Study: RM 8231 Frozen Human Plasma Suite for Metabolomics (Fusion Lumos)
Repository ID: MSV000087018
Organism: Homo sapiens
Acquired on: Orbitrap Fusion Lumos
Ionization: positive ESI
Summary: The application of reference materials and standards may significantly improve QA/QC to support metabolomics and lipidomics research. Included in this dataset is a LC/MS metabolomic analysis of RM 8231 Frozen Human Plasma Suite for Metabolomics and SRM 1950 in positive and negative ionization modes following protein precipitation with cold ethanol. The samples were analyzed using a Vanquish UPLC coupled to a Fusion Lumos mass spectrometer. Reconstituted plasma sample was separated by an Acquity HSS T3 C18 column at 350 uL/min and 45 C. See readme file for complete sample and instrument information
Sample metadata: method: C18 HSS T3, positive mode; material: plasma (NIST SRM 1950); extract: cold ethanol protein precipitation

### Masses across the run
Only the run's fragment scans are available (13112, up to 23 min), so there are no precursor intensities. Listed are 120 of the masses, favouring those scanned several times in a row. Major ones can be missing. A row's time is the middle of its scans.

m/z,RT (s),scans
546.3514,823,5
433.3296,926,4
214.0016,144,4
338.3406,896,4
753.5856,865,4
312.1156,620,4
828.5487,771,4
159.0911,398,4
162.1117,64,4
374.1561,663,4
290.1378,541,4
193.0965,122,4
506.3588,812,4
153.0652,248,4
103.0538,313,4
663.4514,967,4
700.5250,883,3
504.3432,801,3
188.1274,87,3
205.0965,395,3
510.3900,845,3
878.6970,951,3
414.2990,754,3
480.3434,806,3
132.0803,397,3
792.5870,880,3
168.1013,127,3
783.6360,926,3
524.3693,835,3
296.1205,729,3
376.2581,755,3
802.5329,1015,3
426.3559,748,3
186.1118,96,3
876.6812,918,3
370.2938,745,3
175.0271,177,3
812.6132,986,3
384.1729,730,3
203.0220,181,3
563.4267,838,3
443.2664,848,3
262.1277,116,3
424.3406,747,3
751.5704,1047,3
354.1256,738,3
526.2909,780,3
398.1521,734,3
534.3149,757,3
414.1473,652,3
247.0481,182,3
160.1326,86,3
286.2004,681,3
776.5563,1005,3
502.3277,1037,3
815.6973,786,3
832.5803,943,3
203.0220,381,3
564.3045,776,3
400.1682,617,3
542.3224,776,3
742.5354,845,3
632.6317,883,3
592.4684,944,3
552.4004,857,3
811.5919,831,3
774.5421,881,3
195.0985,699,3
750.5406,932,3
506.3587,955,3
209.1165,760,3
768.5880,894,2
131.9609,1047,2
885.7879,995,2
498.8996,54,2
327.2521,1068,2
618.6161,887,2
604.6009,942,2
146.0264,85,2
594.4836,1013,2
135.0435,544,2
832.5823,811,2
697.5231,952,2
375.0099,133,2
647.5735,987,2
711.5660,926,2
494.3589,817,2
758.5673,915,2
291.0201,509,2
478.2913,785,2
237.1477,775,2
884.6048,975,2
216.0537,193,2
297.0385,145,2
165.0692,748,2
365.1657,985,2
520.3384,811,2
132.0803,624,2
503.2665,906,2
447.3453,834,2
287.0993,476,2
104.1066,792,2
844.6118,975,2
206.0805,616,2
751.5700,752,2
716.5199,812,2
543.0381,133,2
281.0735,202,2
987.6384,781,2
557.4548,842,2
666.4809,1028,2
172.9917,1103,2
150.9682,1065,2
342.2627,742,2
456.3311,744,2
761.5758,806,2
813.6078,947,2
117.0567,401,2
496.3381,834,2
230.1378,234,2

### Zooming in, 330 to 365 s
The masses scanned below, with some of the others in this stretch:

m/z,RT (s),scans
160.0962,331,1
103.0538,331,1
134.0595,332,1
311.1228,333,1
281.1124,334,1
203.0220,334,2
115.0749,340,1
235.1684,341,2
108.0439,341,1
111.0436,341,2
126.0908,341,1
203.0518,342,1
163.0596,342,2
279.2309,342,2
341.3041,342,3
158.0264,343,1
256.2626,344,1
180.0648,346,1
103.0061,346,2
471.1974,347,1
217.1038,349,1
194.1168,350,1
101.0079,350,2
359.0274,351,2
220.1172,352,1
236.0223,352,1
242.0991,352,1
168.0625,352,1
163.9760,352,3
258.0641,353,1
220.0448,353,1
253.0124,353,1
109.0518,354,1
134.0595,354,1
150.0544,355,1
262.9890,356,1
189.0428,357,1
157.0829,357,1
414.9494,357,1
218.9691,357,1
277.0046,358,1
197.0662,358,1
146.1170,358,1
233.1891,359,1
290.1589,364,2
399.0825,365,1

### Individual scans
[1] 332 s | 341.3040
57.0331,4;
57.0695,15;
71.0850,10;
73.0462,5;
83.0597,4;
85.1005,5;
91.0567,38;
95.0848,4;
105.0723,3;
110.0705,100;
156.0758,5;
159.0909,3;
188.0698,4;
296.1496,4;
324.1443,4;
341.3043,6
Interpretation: The ion is C21H41O3+. This scan alone may not settle the call. Some main peaks are unassigned, so the spectrum may be mixed.

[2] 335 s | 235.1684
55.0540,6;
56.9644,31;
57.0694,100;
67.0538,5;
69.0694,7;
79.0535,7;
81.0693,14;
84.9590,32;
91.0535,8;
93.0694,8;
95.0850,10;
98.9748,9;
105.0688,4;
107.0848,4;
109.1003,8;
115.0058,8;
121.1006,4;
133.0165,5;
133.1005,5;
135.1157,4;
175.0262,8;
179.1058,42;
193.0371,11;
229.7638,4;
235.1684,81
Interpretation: Tentatively 3,5-Ditert-butyl-4-hydroxybenzaldehyde, CC(C)(C)c1cc(C=O)cc(C(C)(C)C)c1O or a related isomer (C15H22O2, [M+H]+). (p = 0.53).
Peak assignments: 235.1684 = C15H23O2+ precursor; 179.1058 = C11H15O2+; 133.1005 = C10H13+; 121.1006 = C9H13+; 109.1003 = C8H13+; 105.0688 = C8H9+; 95.0850 = C7H11+; 93.0694 = C7H9+; 91.0535 = C7H7+; 81.0693 = C6H9+; 79.0535 = C6H7+; 69.0694 = C5H9+; 67.0538 = C5H7+; 57.0694 = C4H9+; 55.0540 = C4H7+
Candidates for C15H22O2 [M+H]+, with the chance of each: 3,5-Ditert-butyl-4-hydroxybenzaldehyde, CC(C)(C)c1cc(C=O)cc(C(C)(C)C)c1O 0.36; 3,5-Di-tert-butylsalicylaldehyde, CC(C)(C)c1cc(C=O)c(O)c(C(C)(C)C)c1 0.12; other 0.52

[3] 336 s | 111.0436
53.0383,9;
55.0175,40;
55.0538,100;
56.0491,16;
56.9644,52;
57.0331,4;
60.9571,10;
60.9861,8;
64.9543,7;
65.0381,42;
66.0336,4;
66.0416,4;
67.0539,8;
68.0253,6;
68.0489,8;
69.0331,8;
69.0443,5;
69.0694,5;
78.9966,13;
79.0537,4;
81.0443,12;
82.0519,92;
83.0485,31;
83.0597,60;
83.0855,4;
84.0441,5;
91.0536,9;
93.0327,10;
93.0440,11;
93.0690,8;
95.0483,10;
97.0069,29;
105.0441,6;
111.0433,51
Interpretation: C6H7O2+; most likely C6H6O2 as [M+H]+. No structure assigned.

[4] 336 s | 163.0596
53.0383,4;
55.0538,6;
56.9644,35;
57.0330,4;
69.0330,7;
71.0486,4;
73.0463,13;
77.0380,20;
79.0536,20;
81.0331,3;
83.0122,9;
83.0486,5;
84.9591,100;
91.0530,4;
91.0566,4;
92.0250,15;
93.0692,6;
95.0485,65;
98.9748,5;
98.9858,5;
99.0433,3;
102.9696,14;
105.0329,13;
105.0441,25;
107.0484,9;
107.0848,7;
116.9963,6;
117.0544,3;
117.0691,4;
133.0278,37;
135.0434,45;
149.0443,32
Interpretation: Ion formula probably C6H11O5+. Some main peaks are unassigned, so the spectrum may be mixed.

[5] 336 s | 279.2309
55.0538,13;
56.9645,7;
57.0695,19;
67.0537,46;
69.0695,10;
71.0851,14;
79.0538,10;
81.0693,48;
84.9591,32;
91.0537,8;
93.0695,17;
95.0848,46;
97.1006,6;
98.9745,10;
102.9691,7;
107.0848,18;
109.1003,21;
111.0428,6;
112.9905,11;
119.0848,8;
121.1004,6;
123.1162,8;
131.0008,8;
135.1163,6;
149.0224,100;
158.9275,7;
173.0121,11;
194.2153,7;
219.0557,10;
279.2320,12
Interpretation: The ion is C18H31O2+. (p = 1.00). Likely class: Fatty Acyls.
Peak assignments: 279.2320 = C18H31O2+ precursor; 135.1163 = C10H15+; 123.1162 = C9H15+; 121.1004 = C9H13+; 119.0848 = C9H11+; 111.0428 = C6H7O2+; 109.1003 = C8H13+; 107.0848 = C8H11+; 97.1006 = C7H13+; 95.0848 = C7H11+; 93.0695 = C7H9+; 91.0537 = C7H7+; 81.0693 = C6H9+; 79.0538 = C6H7+; 71.0851 = C5H11+; 69.0695 = C5H9+; 67.0537 = C5H7+; 57.0695 = C4H9+; 55.0538 = C4H7+

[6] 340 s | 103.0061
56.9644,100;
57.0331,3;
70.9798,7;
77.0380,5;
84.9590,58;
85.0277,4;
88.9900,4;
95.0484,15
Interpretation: Reads as inorganic or metal-containing ion. (p = 0.80)

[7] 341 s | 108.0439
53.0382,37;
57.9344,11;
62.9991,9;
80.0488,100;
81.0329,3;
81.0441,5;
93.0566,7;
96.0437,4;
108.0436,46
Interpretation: The ion is C6H6NO+. May be an in-source fragment. (p = 0.99).
Peak assignments: 108.0436 = C6H6NO+ precursor; 80.0488 = C5H6N+; 53.0382 = C4H5+

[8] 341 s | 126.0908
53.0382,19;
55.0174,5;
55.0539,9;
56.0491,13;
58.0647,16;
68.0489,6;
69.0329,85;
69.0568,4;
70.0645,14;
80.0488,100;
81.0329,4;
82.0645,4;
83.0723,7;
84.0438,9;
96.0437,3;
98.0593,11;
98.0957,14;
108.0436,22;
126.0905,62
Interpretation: The ion is C7H12NO+. (p = 0.99).
Peak assignments: 126.0905 = C7H12NO+ precursor; 98.0957 = C6H12N+; 98.0593 = C5H8NO+; 84.0438 = C4H6NO+; 81.0329 = C5H5O+; 80.0488 = C5H6N+; 70.0645 = C4H8N+; 69.0329 = C4H5O+; 68.0489 = C4H6N+; 58.0647 = C3H8N+; 56.0491 = C3H6N+; 55.0539 = C4H7+; 55.0174 = C3H3O+; 53.0382 = C4H5+

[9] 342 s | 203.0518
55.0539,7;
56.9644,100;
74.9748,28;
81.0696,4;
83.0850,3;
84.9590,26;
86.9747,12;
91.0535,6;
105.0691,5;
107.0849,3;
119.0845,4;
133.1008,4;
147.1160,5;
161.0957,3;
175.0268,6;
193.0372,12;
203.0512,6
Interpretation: Probably not a sample metabolite as such: calcium adduct ion, CaC6H15N2OS+. (p = 0.58)

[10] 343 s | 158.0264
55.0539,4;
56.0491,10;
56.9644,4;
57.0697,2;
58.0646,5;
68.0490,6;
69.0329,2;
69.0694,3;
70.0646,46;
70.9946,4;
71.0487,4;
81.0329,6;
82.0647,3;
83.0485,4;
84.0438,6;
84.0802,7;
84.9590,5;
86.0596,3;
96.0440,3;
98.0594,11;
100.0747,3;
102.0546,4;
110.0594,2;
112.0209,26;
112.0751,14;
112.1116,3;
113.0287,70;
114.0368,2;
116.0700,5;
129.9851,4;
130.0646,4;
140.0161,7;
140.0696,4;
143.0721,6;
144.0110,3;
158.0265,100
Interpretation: C6H8NO2S+; most likely C6H7NO2S as [M+H]+. No structure assigned. (p = 0.98).
Peak assignments: 158.0265 = C6H8NO2S+ precursor; 140.0161 = C6H6NOS+; 112.0209 = C5H6NS+; 98.0594 = C5H8NO+; 96.0440 = C5H6NO+; 86.0596 = C4H8NO+; 84.0438 = C4H6NO+; 83.0485 = C5H7O+; 82.0647 = C5H8N+; 81.0329 = C5H5O+; 71.0487 = C4H7O+; 70.9946 = C3H3S+; 70.0646 = C4H8N+; 68.0490 = C4H6N+; 58.0646 = C3H8N+; 56.0491 = C3H6N+; 55.0539 = C4H7+
Candidates for C6H7NO2S [M+H]+, with the chance of each: Cc1ncsc1CC(=O)O 0.41; other 0.59

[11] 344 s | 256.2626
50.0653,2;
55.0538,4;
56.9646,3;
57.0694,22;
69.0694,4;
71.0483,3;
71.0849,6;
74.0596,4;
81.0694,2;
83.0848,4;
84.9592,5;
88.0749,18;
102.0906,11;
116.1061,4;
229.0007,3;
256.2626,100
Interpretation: [M+H]+ of C16H33NO; probably Palmitamide, CCCCCCCCCCCCCCCC(N)=O or a near isomer. (p = 0.85). Likely class: Fatty Acyls.
Peak assignments: 256.2626 = C16H34NO+ precursor; 116.1061 = C6H14NO+; 102.0906 = C5H12NO+; 88.0749 = C4H10NO+; 83.0848 = C6H11+; 81.0694 = C6H9+; 74.0596 = C3H8NO+; 71.0849 = C5H11+; 71.0483 = C4H7O+; 69.0694 = C5H9+; 57.0694 = C4H9+; 55.0538 = C4H7+

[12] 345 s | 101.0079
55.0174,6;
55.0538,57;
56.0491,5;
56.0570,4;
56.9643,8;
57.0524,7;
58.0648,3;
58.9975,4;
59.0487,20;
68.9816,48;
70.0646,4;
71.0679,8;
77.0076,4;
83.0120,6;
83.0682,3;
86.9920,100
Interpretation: Probably not a sample metabolite as such: magnesium adduct ion, MgC2H5O3+. (p = 0.97)

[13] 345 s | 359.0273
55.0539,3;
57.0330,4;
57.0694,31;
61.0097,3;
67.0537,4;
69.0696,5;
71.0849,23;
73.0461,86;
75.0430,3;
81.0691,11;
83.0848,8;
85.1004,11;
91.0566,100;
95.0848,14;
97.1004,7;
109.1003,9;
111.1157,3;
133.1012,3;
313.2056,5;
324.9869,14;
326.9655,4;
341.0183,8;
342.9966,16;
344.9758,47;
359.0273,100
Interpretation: Small ions: 109.1003 C8H13+, 97.1004 C7H13+, 95.0848 C7H11+, 85.1004 C6H13+, 83.0848 C6H11+, 81.0691 C6H9+, 71.0849 C5H11+, 57.0694 C4H9+.

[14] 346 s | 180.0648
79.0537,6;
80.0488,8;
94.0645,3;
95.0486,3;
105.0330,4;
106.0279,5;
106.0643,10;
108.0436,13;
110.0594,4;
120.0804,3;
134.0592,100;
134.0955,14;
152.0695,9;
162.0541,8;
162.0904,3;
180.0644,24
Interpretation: Level 3: related to the [M+H]+ ion of Loroquine, O=C1CCn2ccc(CO)c21, with +CO (+27.9949 Da). Likely C9H9NO3, observed as [M+H]+. The formula is firmer than the structure.
Peak assignments: 180.0644 = C9H10NO3+ precursor; 162.0541 = C9H8NO2+; 152.0695 = C8H10NO2+; 134.0592 = C8H8NO+; 110.0594 = C6H8NO+; 108.0436 = C6H6NO+; 106.0643 = C7H8N+; 106.0279 = C6H4NO+; 105.0330 = C7H5O+; 95.0486 = C6H7O+; 94.0645 = C6H8N+; 80.0488 = C5H6N+; 79.0537 = C6H7+

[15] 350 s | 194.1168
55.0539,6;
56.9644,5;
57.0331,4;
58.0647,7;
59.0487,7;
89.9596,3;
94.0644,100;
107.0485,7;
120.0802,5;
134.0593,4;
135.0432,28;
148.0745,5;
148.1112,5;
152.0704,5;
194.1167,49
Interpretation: The ion is C11H16NO2+. (p = 0.99).
Peak assignments: 194.1167 = C11H16NO2+ precursor; 152.0704 = C8H10NO2+; 148.1112 = C10H14N+; 148.0745 = C9H10NO+; 135.0432 = C8H7O2+; 120.0802 = C8H10N+; 107.0485 = C7H7O+; 94.0644 = C6H8N+; 59.0487 = C3H7O+; 58.0647 = C3H8N+; 55.0539 = C4H7+

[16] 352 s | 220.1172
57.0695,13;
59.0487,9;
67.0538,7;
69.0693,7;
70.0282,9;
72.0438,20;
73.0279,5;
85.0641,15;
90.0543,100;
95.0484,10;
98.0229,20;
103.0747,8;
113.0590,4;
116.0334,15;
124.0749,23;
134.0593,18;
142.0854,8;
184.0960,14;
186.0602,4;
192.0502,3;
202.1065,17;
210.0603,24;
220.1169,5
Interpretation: Level 2: pantothenic acid | C9H17NO5 | [M+H]+ | CC(C)(CO)C(O)C(=O)NCCC(=O)O. Belongs to Organooxygen compounds.
Peak assignments: 220.1169 = C9H18NO5+ precursor; 202.1065 = C9H16NO4+; 184.0960 = C9H14NO3+; 142.0854 = C7H12NO2+; 124.0749 = C7H10NO+; 116.0334 = C4H6NO3+ (piece *C(=O)NCCC(=O)O); 113.0590 = C6H9O2+; 103.0747 = C5H11O2+ (piece *C(O)C(C)(C)CO); 98.0229 = C4H4NO2+; 95.0484 = C6H7O+; 90.0543 = C3H8NO2+; 85.0641 = C5H9O+; 73.0279 = C3H5O2+; 72.0438 = C3H6NO+; 70.0282 = C3H4NO+; 69.0693 = C5H9+; 67.0538 = C5H7+; 59.0487 = C3H7O+; 57.0695 = C4H9+

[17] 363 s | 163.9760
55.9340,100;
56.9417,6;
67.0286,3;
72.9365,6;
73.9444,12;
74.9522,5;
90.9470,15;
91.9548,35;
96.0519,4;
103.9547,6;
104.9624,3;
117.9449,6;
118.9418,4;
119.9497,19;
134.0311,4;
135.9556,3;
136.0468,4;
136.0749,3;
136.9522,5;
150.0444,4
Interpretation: Reads as inorganic or metal-containing ion. (p = 0.80)

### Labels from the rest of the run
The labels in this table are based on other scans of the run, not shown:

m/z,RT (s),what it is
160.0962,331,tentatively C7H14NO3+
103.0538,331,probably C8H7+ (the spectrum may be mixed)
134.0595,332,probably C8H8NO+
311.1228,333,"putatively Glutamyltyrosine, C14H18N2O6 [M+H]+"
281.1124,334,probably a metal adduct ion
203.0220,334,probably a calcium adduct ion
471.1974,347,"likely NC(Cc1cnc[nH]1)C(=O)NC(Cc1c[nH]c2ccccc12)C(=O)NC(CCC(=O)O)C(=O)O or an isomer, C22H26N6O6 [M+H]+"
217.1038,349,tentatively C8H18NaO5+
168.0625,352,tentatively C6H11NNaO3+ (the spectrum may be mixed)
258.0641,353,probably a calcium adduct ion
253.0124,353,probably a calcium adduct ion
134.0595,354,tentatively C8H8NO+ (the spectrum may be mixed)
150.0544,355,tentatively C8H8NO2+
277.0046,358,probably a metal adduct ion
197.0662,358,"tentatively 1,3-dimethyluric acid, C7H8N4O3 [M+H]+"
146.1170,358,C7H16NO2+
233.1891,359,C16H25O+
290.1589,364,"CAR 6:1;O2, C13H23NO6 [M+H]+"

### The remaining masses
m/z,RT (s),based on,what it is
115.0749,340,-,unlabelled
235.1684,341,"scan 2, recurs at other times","tentatively 3,5-Ditert-butyl-4-hydroxybenzaldehyde or an isomer, C15H22O2 [M+H]+, usually a lab contaminant (perhaps background, or a peak's tail)"
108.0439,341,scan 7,C6H6NO+
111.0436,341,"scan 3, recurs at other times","probably C6H6O2 [M+H]+ (perhaps background, or a peak's tail)"
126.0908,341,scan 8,C7H12NO+
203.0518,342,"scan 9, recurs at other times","probably a calcium adduct ion (perhaps background, or a peak's tail)"
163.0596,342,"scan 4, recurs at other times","tentatively C6H11O5+ (the spectrum may be mixed) (perhaps background, or a peak's tail)"
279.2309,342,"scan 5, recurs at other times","C18H31O2+ (perhaps background, or a peak's tail)"
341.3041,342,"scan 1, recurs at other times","probably C21H41O3+ (the spectrum may be mixed) (perhaps background, or a peak's tail)"
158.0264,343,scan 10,probably C6H7NO2S [M+H]+
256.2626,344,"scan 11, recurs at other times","likely Palmitamide or an isomer, C16H33NO [M+H]+, usually a lab contaminant (perhaps background, or a peak's tail)"
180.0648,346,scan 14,probably C9H9NO3 [M+H]+
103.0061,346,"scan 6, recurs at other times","probably an inorganic or metal-containing ion (perhaps background, or a peak's tail)"
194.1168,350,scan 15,C11H16NO2+
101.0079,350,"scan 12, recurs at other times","probably a magnesium adduct ion (perhaps background, or a peak's tail)"
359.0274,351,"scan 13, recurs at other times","unlabelled (perhaps background, or a peak's tail)"
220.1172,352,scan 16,"putatively pantothenic acid, C9H17NO5 [M+H]+"
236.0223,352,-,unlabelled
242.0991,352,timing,probably [M+Na]+ of the molecule that gives 220.1172 (putatively pantothenic acid)
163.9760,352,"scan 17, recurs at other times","probably an inorganic or metal-containing ion (perhaps background, or a peak's tail)"
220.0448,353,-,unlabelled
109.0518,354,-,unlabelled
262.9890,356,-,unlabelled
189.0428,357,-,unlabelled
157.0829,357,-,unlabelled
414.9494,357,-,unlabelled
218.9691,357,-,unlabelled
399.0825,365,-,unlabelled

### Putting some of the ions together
- At 352 s, 2 masses probably come from one molecule, putatively pantothenic acid (C9H17NO5): 220.1172 [M+H]+ and 242.0991 [M+Na]+.